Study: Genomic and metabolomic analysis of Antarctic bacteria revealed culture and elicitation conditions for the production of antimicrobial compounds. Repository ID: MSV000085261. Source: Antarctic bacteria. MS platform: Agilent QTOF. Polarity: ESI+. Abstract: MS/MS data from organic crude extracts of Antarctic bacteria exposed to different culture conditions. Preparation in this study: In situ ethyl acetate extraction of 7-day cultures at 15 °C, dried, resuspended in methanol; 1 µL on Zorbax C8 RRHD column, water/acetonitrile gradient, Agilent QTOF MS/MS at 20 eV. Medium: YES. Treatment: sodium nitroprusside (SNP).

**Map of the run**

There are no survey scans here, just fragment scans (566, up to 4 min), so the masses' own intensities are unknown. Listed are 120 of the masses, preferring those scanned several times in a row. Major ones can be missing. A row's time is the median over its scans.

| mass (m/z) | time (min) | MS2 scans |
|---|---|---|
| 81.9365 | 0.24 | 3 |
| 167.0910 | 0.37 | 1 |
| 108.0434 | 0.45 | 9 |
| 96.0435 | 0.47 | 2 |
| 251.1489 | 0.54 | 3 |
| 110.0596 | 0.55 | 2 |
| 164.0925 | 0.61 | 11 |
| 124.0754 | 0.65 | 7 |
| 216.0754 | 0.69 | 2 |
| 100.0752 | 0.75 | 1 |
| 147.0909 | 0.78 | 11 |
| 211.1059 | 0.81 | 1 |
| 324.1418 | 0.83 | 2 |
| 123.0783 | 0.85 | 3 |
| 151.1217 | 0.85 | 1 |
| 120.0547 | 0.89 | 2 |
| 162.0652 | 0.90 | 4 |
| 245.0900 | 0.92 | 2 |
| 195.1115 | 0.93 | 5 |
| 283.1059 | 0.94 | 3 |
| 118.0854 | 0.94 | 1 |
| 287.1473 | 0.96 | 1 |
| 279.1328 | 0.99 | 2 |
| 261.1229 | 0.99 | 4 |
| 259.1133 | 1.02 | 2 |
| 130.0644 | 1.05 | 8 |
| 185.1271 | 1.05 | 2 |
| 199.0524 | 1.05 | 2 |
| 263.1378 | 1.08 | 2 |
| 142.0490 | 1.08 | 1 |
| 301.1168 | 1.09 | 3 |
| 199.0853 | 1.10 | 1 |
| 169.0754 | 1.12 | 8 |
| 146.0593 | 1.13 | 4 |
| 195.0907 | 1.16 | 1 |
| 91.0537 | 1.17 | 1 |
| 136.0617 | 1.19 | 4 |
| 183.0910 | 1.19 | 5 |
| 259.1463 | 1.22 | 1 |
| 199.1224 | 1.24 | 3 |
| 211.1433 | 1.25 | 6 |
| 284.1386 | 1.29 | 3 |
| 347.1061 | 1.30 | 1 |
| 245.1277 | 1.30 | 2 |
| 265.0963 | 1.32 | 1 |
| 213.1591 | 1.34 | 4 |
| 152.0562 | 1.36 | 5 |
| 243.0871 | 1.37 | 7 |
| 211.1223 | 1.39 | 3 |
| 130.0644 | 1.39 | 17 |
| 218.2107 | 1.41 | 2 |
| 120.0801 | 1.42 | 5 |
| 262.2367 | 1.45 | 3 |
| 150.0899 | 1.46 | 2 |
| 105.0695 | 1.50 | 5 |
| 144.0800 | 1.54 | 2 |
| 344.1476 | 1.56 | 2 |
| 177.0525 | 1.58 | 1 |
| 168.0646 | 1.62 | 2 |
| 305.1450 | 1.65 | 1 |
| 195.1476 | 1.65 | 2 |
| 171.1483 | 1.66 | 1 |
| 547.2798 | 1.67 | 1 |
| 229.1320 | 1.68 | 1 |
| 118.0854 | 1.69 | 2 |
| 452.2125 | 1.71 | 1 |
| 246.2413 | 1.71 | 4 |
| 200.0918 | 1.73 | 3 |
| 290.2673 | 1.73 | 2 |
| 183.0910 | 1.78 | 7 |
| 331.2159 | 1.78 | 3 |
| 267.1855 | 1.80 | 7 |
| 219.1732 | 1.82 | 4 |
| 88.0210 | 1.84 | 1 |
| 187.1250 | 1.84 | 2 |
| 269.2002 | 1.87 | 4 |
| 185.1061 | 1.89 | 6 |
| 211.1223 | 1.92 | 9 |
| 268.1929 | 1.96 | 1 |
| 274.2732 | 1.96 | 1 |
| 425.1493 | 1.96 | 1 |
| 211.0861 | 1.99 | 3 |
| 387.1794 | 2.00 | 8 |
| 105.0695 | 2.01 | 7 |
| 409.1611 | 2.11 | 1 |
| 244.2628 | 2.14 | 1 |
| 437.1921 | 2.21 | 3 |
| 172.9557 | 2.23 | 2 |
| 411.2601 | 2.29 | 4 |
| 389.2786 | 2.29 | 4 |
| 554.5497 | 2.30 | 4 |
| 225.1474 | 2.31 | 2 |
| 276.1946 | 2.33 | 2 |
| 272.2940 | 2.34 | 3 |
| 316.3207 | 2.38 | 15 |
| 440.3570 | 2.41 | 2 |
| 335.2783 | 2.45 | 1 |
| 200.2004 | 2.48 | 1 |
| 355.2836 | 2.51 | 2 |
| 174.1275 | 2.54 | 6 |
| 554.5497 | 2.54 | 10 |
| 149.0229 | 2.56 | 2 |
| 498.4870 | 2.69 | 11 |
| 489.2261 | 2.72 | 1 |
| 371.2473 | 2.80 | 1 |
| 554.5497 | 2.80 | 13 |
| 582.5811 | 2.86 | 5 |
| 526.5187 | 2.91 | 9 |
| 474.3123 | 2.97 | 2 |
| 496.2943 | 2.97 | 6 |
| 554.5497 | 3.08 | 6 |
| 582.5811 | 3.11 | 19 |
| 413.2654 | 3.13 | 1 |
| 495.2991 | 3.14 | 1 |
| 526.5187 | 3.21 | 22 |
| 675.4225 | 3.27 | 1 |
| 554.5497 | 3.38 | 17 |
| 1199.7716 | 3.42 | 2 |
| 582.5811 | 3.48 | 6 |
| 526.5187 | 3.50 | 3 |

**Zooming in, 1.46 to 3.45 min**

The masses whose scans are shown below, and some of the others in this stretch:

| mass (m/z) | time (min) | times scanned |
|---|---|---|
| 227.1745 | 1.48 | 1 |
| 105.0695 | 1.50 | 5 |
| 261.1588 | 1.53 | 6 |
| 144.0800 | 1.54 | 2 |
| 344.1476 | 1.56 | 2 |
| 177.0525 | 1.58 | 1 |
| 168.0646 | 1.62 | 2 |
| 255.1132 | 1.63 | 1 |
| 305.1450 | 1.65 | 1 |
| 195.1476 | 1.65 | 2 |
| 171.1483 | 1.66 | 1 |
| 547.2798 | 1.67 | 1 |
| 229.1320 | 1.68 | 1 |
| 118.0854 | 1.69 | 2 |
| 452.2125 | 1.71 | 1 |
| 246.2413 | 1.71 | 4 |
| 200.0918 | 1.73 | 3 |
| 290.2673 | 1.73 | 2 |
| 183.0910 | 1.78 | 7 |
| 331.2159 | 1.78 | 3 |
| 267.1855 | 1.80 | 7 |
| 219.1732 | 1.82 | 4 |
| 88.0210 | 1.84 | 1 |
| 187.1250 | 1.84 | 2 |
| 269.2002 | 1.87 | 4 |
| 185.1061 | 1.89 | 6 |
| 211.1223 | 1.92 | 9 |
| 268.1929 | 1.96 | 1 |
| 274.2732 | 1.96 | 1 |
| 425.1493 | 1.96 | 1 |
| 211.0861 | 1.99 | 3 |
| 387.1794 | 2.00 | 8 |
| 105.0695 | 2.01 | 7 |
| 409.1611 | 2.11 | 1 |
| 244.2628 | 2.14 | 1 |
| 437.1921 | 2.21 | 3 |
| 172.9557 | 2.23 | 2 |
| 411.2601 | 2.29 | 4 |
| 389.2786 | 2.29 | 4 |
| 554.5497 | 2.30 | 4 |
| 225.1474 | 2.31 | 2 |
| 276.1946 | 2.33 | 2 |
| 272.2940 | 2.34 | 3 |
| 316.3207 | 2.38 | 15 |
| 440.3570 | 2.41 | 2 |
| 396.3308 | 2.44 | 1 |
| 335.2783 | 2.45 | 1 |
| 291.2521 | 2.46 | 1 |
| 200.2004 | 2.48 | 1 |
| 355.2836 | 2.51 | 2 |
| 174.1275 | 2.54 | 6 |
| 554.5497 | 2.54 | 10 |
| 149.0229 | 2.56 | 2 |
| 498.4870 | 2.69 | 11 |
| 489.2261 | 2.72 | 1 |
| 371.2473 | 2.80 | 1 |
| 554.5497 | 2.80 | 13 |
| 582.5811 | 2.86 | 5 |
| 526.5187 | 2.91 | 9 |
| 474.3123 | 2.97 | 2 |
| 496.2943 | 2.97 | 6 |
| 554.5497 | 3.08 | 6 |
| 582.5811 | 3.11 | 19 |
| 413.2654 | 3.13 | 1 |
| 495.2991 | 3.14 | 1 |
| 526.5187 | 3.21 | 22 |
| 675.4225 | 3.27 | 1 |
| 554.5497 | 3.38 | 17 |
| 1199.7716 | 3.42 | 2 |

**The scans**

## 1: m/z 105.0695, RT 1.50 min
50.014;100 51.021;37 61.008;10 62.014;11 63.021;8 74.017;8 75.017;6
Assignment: Ion formula C8H9+; adduct and structure open. (p = 1.00).
Peaks: 63.021 C5H3+ (loss of C3H6) | 51.021 C4H3+ (loss of C4H6)

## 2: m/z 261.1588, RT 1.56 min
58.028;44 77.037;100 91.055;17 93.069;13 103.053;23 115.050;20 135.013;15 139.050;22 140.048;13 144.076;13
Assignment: C15H21N2O2+; most likely C15H20N2O2 as [M+H]+. No structure assigned. A better scan would help confirm this. (p = 0.73).
Peaks: 140.048 C10H6N+ | 139.050 C6H7N2O2+ (loss of C9H14) | 115.050 C4H7N2O2+ (loss of C11H14) | 103.053 C8H7+ (loss of C7H14N2O2) | 93.069 C7H9+ (loss of C8H12N2O2) | 91.055 C7H7+ (loss of C8H14N2O2) | 77.037 C6H5+ (loss of C9H16N2O2) | 58.028 C2H4NO+

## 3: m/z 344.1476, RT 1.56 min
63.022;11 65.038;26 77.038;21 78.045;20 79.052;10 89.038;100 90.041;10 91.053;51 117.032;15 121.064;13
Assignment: Ion formula C19H22NO5+; adduct and structure open. (p = 0.99). Class: Cinnamic acids and derivatives.
Peaks: 121.064 C8H9O+ | 117.032 C8H5O+ | 91.053 C7H7+ | 89.038 C7H5+ | 79.052 C6H7+ | 77.038 C6H5+ | 65.038 C5H5+ | 63.022 C5H3+

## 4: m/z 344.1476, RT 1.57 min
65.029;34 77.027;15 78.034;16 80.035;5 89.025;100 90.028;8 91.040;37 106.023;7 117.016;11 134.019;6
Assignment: Likely n-feruloyl-3-methoxytyramine, COc1cc(C=CC(=O)NCCc2ccc(O)c(OC)c2)ccc1O or a close isomer (C19H21NO5, [M+H]+). (p = 0.77). Class: Cinnamic acids and derivatives. A better scan would help confirm this.
Chance of each structure for C19H21NO5 [M+H]+: n-feruloyl-3-methoxytyramine, COc1cc(C=CC(=O)NCCc2ccc(O)c(OC)c2)ccc1O: 0.27 | Feruloyl O-methyldopamine, COc1ccc(CCNC(=O)C=Cc2ccc(O)c(OC)c2)cc1O: 0.04 | COc1ccc(C=CC(=O)NCCc2ccc(O)c(OC)c2)cc1O: 0.03 | other: 0.66
Peaks: 117.016 C4H5O4+ | 91.040 C3H7O3+ | 80.035 CH6NO3+ | 78.034 C5H4N+

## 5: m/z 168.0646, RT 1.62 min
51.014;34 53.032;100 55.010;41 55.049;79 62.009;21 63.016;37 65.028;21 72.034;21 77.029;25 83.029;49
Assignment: Tentative composition C8H10NO3+. A better scan would help confirm this. Some main peaks are unassigned, so the spectrum may be mixed.

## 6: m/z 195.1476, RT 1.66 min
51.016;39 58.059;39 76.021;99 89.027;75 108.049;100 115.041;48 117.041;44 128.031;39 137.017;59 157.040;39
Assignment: Tentative composition C11H19N2O+. A better scan would help confirm this. Some main peaks are unassigned, so the spectrum may be mixed.

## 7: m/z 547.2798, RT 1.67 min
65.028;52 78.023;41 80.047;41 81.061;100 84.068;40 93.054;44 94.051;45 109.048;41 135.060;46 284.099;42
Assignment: Low-mass fragments fit 93.054 C3H9O3+. Formula: undetermined. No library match.

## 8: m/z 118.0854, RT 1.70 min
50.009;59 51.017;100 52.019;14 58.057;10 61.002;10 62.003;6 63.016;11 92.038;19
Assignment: Tentative composition C5H12NO2+. A better scan would help confirm this. Some main peaks are unassigned, so the spectrum may be mixed.

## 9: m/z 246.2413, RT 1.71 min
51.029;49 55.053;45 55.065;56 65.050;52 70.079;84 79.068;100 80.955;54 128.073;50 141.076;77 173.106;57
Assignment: Tentative composition C14H32NO2+. A better scan would help confirm this. Some main peaks are unassigned, so the spectrum may be mixed.

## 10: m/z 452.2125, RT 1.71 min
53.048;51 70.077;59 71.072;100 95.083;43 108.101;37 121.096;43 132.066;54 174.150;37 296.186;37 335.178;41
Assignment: Formula: undetermined. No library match.

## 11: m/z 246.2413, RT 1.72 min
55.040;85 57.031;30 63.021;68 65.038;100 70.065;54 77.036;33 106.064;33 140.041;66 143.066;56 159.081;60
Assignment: Tentative composition C14H32NO2+. A better scan would help confirm this. Some main peaks are unassigned, so the spectrum may be mixed.

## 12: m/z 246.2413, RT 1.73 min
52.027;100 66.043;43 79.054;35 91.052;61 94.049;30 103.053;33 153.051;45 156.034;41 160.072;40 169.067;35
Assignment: Tentative composition C14H32NO2+. A better scan would help confirm this. Some main peaks are unassigned, so the spectrum may be mixed.

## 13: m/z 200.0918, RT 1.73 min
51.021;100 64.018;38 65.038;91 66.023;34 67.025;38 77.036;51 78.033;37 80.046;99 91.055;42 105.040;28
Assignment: Low-mass fragments fit 91.055 C7H7+. Possible markers: 91.055 (benzyl or tropylium). Formula: undetermined. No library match.

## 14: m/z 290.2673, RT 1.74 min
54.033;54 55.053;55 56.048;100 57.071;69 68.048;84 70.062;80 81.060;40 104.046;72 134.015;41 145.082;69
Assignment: Tentative composition C16H36NO3+. A better scan would help confirm this.

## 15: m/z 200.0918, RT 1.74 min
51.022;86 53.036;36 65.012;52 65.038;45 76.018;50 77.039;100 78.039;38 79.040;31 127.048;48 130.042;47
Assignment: Low-mass fragments fit 77.039 C6H5+. Formula: undetermined. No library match.

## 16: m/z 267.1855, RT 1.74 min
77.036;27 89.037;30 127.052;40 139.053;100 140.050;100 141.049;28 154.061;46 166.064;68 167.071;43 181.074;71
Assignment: Reads as calcium adduct ion (CaC14H29NO+). (p = 0.55)

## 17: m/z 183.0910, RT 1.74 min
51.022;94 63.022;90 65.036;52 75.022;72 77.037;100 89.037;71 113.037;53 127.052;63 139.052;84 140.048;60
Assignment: C12H11N2+; most likely C12H10N2 as [M+H]+. No structure assigned. (p = 0.97).
Chance of each structure for C12H10N2 [M+H]+: 5,10-dihydrophenazine, c1ccc2c(c1)Nc1ccccc1N2: 0.07 | 9H-carbazol-3-amine, Nc1ccc2[nH]c3ccccc3c2c1: 0.05 | other: 0.88
Peaks: 140.048 C10H6N+ (loss of C2H5N) | 127.052 C10H7+ (loss of C2H4N2) | 113.037 C9H5+ (loss of C3H6N2) | 89.037 C7H5+ (loss of C5H6N2) | 77.037 C6H5+ (loss of C6H6N2) | 63.022 C5H3+ (loss of C7H8N2) | 51.022 C4H3+ (loss of C8H8N2)

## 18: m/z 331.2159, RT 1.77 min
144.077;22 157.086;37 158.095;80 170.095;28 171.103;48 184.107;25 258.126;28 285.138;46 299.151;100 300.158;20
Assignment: Tentative composition C23H27N2+. Some main peaks are unassigned, so the spectrum may be mixed.

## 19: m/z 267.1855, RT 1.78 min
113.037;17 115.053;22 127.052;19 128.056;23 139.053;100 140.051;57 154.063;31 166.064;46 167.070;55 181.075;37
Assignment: Reads as calcium adduct ion (CaC14H29NO+). (p = 0.55)

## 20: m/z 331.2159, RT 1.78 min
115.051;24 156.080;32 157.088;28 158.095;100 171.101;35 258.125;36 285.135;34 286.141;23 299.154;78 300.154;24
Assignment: [M]+ of C23H27N2; best candidate, uncertain: CN1C(=CC2=[N+](C)c3ccccc3C2(C)C)C(C)(C)c2ccccc21. Some main peaks are unassigned, so the spectrum may be mixed.

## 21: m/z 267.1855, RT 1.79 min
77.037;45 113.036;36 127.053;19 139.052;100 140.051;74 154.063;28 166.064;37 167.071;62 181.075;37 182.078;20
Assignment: Reads as calcium adduct ion (CaC14H29NO+). (p = 0.55)

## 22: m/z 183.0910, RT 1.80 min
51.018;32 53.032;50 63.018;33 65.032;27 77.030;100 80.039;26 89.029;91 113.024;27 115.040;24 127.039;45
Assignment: Ion formula C12H11N2+; adduct and structure open. A better scan would help confirm this. Some main peaks are unassigned, so the spectrum may be mixed.

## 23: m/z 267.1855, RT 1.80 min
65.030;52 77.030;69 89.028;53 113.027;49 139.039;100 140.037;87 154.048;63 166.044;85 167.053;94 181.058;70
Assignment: Tentative composition C18H23N2+. A better scan would help confirm this. Some main peaks are unassigned, so the spectrum may be mixed.

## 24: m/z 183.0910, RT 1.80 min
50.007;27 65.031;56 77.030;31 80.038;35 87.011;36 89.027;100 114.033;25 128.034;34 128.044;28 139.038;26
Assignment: Tentative composition C12H11N2+. A better scan would help confirm this. Some main peaks are unassigned, so the spectrum may be mixed.

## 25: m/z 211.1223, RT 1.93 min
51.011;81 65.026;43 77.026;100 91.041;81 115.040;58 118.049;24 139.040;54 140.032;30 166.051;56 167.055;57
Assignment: Tentative composition C14H15N2+. A better scan would help confirm this. (p = 0.69)

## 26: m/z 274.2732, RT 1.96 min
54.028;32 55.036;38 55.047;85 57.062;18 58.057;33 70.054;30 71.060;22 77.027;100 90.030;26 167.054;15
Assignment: Tentative composition C16H36NO2+. Some main peaks are unassigned, so the spectrum may be mixed.

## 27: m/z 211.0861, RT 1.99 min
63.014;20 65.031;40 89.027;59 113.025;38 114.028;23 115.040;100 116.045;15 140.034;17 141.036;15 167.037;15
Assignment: Tentative composition C13H11N2O+. A better scan would help confirm this.

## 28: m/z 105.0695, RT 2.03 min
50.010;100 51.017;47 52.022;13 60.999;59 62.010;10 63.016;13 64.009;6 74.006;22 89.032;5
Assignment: Ion formula C8H9+; adduct and structure open. Some main peaks are unassigned, so the spectrum may be mixed.

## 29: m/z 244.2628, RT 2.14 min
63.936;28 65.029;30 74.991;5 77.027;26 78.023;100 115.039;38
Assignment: Tentative composition C15H34NO+. A better scan would help confirm this. Some main peaks are unassigned, so the spectrum may be mixed.

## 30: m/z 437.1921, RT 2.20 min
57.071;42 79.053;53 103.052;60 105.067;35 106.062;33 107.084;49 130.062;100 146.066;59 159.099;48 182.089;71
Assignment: Tentative composition C24H30NaO6+. A better scan would help confirm this. (p = 0.84).
Chance of each structure for C24H30O6 [M+Na]+: Eplerenone, COC(=O)C1CC2=CC(=O)CCC2(C)C23OC2CC2(C)C(CCC24CCC(=O)O4)C13: 0.24 | other: 0.76
Peaks: 57.071 C4H9+

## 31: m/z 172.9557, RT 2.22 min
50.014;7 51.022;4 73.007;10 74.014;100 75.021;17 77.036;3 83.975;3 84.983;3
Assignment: Formula candidates: C7H3Cl2O+ 0.52. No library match.

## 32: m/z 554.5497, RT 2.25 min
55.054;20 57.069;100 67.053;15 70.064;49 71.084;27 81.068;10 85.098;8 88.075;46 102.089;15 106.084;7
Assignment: Tentative composition C35H72NO3+. (p = 0.88).
Peaks: 71.084 C5H11+ | 67.053 C5H7+ | 57.069 C4H9+ | 55.054 C4H7+

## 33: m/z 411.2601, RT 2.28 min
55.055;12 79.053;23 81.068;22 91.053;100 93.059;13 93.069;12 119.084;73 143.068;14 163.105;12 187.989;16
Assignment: Low-mass fragments fit 55.055 C4H7+. Formula: undetermined. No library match.

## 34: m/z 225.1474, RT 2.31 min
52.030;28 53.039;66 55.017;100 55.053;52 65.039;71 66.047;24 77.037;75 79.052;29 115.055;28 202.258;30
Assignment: Tentative composition C13H21O3+. (p = 0.71).
Peaks: 115.055 C9H7+ | 77.037 C6H5+ (loss of C7H16O3) | 65.039 C5H5+ (loss of C8H16O3) | 55.053 C4H7+ (loss of C9H14O3) | 55.017 C3H3O+ (loss of C10H18O2) | 53.039 C4H5+ (loss of C9H16O3)

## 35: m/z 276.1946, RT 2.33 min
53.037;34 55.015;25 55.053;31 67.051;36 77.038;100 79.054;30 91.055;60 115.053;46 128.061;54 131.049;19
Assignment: Ion formula C17H26NO2+; adduct and structure open. (p = 1.00).
Peaks: 131.049 C9H7O+ (loss of C8H19NO) | 115.053 C9H7+ (loss of C8H19NO2) | 91.055 C7H7+ (loss of C10H19NO2) | 79.054 C6H7+ (loss of C11H19NO2) | 77.038 C6H5+ (loss of C11H21NO2) | 55.053 C4H7+ | 53.037 C4H5+

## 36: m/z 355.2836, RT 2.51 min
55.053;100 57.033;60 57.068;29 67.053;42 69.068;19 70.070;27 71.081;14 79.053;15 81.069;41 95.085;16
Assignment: Ion formula C21H39O4+; adduct and structure open. (p = 1.00).
Peaks: 95.085 C7H11+ | 81.069 C6H9+ | 79.053 C6H7+ | 67.053 C5H7+ | 57.068 C4H9+ | 57.033 C3H5O+ | 55.053 C4H7+

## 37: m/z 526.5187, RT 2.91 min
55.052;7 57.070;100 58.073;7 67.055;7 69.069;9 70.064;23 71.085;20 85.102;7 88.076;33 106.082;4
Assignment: Ion formula C33H68NO3+; adduct and structure open. (p = 0.96).
Peaks: 85.102 C6H13+ | 71.085 C5H11+ | 69.069 C5H9+ | 67.055 C5H7+ | 57.070 C4H9+ | 55.052 C4H7+

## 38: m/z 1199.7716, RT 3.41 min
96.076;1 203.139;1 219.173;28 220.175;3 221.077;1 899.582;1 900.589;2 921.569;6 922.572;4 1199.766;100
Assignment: C73H108O12, seen as [M+Na]+; assigned to Antioxidant 1010, CC(C)(C)c1cc(CCC(=O)OCC(COC(=O)CCc2cc(C(C)(C)C)c(O)c(C(C)(C)C)c2)(COC(=O)CCc2cc(C(C)(C)C)c(O)c(C(C)(C)C)c2)COC(=O)CCc2cc(C(C)(C)C)c(O)c(C(C)(C)C)c2)cc(C(C)(C)C)c1O. (p = 0.91).
Chance of each structure for C73H108O12 [M+Na]+: Antioxidant 1010, CC(C)(C)c1cc(CCC(=O)OCC(COC(=O)CCc2cc(C(C)(C)C)c(O)c(C(C)(C)C)c2)(COC(=O)CCc2cc(C(C)(C)C)c(O)c(C(C)(C)C)c2)COC(=O)CCc2cc(C(C)(C)C)c(O)c(C(C)(C)C)c2)cc(C(C)(C)C)c1O: 0.91 | other: 0.09
Peaks: 1199.766 precursor | 203.139 C12H20NaO+

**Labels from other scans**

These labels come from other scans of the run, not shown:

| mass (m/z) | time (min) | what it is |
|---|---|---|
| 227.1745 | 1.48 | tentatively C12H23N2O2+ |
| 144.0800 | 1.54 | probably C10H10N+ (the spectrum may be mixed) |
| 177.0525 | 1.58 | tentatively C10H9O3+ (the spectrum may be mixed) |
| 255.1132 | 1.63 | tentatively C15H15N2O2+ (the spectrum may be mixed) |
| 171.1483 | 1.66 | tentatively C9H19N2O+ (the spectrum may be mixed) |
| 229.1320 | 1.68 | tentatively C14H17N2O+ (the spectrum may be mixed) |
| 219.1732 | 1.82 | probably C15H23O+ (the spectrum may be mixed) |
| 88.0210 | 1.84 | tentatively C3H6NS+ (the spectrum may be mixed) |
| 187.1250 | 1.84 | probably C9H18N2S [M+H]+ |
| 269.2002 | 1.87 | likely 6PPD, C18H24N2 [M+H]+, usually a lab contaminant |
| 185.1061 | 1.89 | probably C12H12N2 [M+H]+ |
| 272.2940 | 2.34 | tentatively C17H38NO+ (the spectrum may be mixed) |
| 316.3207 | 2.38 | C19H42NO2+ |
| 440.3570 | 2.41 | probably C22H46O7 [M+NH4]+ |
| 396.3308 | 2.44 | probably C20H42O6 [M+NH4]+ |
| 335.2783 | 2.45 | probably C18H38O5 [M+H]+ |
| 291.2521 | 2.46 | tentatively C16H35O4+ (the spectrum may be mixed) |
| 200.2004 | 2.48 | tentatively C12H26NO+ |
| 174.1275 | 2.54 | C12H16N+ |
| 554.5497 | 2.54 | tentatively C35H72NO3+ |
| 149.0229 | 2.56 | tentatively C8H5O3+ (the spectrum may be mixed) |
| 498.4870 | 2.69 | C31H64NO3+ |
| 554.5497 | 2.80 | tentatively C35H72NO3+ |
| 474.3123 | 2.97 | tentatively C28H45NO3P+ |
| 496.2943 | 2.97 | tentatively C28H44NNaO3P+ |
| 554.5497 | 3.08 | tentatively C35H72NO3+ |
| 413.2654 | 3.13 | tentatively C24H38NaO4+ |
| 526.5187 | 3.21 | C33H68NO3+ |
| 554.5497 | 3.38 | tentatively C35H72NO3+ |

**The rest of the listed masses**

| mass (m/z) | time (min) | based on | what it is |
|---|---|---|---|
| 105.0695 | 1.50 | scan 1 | C8H9+ |
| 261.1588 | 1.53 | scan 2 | probably C15H20N2O2 [M+H]+ |
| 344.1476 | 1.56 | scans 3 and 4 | likely n-feruloyl-3-methoxytyramine or an isomer, C19H21NO5 [M+H]+ |
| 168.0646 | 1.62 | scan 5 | tentatively C8H10NO3+ (the spectrum may be mixed) |
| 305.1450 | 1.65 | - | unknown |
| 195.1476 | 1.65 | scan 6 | tentatively C11H19N2O+ (the spectrum may be mixed) |
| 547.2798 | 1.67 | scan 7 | unknown |
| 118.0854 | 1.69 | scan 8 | tentatively C5H12NO2+ (the spectrum may be mixed) |
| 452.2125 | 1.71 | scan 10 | unknown |
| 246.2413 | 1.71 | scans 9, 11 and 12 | tentatively C14H32NO2+ (the spectrum may be mixed) |
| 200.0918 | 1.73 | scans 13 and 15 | unknown |
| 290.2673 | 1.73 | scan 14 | tentatively C16H36NO3+ |
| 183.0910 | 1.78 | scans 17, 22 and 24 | probably C12H10N2 [M+H]+ |
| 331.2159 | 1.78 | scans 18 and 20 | tentatively CN1C(=CC2=[N+](C)c3ccccc3C2(C)C)C(C)(C)c2ccccc21, C23H27N2 [M]+ (the spectrum may be mixed), usually a lab contaminant |
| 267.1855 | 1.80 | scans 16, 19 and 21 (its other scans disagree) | probably a calcium adduct ion |
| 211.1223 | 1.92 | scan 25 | tentatively C14H15N2+ |
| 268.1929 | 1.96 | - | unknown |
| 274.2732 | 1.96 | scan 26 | tentatively C16H36NO2+ (the spectrum may be mixed) |
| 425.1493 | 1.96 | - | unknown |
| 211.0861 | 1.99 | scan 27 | tentatively C13H11N2O+ |
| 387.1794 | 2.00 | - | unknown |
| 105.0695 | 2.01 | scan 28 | probably C8H9+ (the spectrum may be mixed) |
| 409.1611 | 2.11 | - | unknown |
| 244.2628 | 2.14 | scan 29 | tentatively C15H34NO+ (the spectrum may be mixed) |
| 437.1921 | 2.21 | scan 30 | tentatively C24H30NaO6+ |
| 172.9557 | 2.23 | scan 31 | unknown |
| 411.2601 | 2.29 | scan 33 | unknown |
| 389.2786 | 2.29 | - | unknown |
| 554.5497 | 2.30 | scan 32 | tentatively C35H72NO3+ |
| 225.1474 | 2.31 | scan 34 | tentatively C13H21O3+ |
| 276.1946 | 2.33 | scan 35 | C17H26NO2+ |
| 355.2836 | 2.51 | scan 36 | C21H39O4+ |
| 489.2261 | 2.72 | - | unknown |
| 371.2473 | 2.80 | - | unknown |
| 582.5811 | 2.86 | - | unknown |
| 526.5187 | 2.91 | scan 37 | C33H68NO3+ |
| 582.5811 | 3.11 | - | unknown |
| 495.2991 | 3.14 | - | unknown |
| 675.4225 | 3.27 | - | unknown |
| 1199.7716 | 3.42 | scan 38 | Antioxidant 1010, C73H108O12 [M+Na]+, usually a lab contaminant |